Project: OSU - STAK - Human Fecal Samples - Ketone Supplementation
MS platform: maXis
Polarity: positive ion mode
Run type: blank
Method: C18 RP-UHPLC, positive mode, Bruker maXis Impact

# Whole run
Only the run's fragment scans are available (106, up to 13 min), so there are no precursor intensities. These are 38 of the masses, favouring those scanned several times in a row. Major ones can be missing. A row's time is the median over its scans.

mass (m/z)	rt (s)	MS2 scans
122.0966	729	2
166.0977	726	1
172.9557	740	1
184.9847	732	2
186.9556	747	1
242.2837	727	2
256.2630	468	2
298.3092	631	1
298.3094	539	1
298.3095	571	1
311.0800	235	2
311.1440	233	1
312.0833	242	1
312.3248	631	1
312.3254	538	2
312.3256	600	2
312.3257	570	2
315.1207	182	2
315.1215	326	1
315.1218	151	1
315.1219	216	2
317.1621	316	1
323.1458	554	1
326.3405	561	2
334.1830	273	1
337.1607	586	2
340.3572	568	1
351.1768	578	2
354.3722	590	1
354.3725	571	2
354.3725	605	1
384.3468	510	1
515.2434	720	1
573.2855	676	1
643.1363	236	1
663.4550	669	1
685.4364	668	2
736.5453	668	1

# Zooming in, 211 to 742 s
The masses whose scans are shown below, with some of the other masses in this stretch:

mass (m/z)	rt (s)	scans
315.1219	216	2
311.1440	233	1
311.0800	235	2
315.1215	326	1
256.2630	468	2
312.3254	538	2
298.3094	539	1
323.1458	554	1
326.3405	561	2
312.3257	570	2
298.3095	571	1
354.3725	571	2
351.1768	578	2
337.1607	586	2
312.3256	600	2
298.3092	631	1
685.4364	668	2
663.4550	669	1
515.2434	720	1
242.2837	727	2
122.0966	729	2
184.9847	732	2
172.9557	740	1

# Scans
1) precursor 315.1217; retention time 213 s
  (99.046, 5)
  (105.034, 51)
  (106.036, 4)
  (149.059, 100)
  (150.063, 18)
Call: Likely Diethylene glycol dibenzoate, O=C(OCCOCCOC(=O)c1ccccc1)c1ccccc1 (C18H18O5, [M+H]+).
Possible structures for C18H18O5 [M+H]+ (probability):
  84% Diethylene glycol dibenzoate, O=C(OCCOCCOC(=O)c1ccccc1)c1ccccc1
  16% none of these
Assigned peaks:
  105.034 C7H5O+ benzoyl
  149.059 C9H9O2+ (*CCOC(=O)c1ccccc1)

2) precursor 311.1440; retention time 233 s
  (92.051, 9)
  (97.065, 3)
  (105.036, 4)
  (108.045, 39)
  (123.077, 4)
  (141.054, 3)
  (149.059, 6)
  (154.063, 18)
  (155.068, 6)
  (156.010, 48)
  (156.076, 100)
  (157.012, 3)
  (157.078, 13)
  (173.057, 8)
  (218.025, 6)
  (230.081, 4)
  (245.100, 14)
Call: Possibly a dimer of the ion at 156.076. Small ions: 156.076 C6H10N3O2+, 108.045 C6H6NO+.

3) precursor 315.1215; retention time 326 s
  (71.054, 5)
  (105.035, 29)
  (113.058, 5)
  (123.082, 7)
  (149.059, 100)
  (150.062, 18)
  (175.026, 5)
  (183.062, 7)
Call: Likely Diethylene glycol dibenzoate, O=C(OCCOCCOC(=O)c1ccccc1)c1ccccc1 (C18H18O5, [M+H]+). This scan alone may not settle the call.
Possible structures for C18H18O5 [M+H]+ (probability):
  87% Diethylene glycol dibenzoate, O=C(OCCOCCOC(=O)c1ccccc1)c1ccccc1
  13% none of these
Assigned peaks:
  149.059 C9H9O2+ (*CCOC(=O)c1ccccc1)

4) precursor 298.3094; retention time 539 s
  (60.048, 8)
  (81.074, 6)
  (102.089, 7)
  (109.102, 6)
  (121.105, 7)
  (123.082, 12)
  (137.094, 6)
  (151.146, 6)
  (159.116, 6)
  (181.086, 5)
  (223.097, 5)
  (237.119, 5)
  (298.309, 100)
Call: Ion formula probably C19H40NO+.

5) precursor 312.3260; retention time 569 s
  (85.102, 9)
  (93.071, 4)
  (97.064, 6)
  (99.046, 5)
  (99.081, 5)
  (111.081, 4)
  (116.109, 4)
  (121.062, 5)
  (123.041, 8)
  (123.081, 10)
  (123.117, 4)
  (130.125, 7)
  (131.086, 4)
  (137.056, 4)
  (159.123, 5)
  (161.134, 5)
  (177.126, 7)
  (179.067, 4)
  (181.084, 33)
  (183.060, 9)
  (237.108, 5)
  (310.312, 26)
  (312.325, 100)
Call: Ion formula probably C20H42NO+. This scan alone may not settle the call.

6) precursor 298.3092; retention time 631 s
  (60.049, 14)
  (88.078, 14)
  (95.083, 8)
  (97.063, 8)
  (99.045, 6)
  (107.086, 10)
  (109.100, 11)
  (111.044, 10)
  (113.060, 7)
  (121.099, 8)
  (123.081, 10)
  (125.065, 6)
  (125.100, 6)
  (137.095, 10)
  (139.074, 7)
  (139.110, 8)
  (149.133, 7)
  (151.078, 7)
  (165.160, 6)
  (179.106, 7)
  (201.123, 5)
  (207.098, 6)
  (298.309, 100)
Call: Ion formula probably C19H40NO+. This scan alone may not settle the call.

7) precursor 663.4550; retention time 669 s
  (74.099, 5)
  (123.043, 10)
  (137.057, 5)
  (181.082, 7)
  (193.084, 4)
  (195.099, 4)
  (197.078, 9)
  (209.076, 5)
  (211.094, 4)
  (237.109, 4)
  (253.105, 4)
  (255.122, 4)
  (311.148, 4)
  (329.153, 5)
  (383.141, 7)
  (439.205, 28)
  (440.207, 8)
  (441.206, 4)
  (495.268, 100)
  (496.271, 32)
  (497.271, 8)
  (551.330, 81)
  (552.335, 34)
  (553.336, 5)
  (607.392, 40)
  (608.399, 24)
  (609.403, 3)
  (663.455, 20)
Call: Likely Tris(2,4-di-tert-butylphenyl)phosphate, CC(C)(C)c1ccc(OP(=O)(Oc2ccc(C(C)(C)C)cc2C(C)(C)C)Oc2ccc(C(C)(C)C)cc2C(C)(C)C)c(C(C)(C)C)c1 (C42H63O4P, [M+H]+).

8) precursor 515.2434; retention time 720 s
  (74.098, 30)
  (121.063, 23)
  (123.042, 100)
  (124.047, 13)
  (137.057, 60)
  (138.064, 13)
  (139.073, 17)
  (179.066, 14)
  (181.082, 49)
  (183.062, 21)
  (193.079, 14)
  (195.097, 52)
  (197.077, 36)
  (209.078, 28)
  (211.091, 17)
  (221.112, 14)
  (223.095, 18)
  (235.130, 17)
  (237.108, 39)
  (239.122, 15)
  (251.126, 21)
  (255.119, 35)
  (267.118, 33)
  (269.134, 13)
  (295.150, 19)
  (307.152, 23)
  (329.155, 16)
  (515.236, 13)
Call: Ion formula probably C21H35N6O9+. The call may need more than this one scan.
Assigned peaks:
  121.063 C6H7N3+•
  179.066 C5H11N2O5+
  181.082 C5H13N2O5+
  195.097 C6H15N2O5+
  197.077 C5H13N2O6+
  209.078 C7H9N6O2+
  221.112 C8H17N2O5+
  223.095 C10H13N3O3+•
  235.130 C10H15N6O+
  251.126 C10H15N6O2+
  267.118 C9H19N2O7+
  269.134 C9H21N2O7+
  307.152 C13H19N6O3+
  329.155 C11H25N2O9+

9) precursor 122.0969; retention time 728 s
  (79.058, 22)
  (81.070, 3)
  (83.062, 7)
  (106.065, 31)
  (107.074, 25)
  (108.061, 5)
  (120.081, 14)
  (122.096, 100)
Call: Small ions: 120.081 C8H10N+, 106.065 C7H8N+.

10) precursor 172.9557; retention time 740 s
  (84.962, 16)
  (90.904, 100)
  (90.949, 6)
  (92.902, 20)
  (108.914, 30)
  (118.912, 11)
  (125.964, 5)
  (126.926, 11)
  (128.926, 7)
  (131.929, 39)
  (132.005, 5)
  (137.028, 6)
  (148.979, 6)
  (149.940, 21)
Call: Likely inorganic or metal-containing ion.

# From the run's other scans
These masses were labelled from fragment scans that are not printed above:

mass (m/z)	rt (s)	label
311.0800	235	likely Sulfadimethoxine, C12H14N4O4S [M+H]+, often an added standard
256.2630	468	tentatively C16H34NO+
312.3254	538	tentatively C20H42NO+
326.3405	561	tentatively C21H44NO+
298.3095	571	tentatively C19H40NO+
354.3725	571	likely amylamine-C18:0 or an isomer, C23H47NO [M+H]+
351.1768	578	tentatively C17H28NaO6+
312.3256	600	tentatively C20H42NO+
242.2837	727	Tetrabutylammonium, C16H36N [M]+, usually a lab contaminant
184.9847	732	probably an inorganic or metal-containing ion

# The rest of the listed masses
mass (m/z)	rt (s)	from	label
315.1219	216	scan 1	likely Diethylene glycol dibenzoate, C18H18O5 [M+H]+, usually a lab contaminant
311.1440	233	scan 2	no label
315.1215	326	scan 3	likely Diethylene glycol dibenzoate, C18H18O5 [M+H]+, usually a lab contaminant
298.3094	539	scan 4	tentatively C19H40NO+
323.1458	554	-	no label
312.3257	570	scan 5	tentatively C20H42NO+
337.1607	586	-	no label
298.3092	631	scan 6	tentatively C19H40NO+
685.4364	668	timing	probably [M+Na]+ of the molecule that gives 663.4550 (likely Tris(2,4-di-tert-butylphenyl)phosphate), usually a lab contaminant
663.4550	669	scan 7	likely Tris(2,4-di-tert-butylphenyl)phosphate, C42H63O4P [M+H]+, usually a lab contaminant
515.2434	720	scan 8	tentatively C21H35N6O9+
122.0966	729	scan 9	no label
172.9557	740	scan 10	probably an inorganic or metal-containing ion

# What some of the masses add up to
- At 669 s, 2 masses probably come from one molecule, likely Tris(2,4-di-tert-butylphenyl)phosphate (C42H63O4P), usually a lab contaminant: 663.4550 [M+H]+ and 685.4364 [M+Na]+.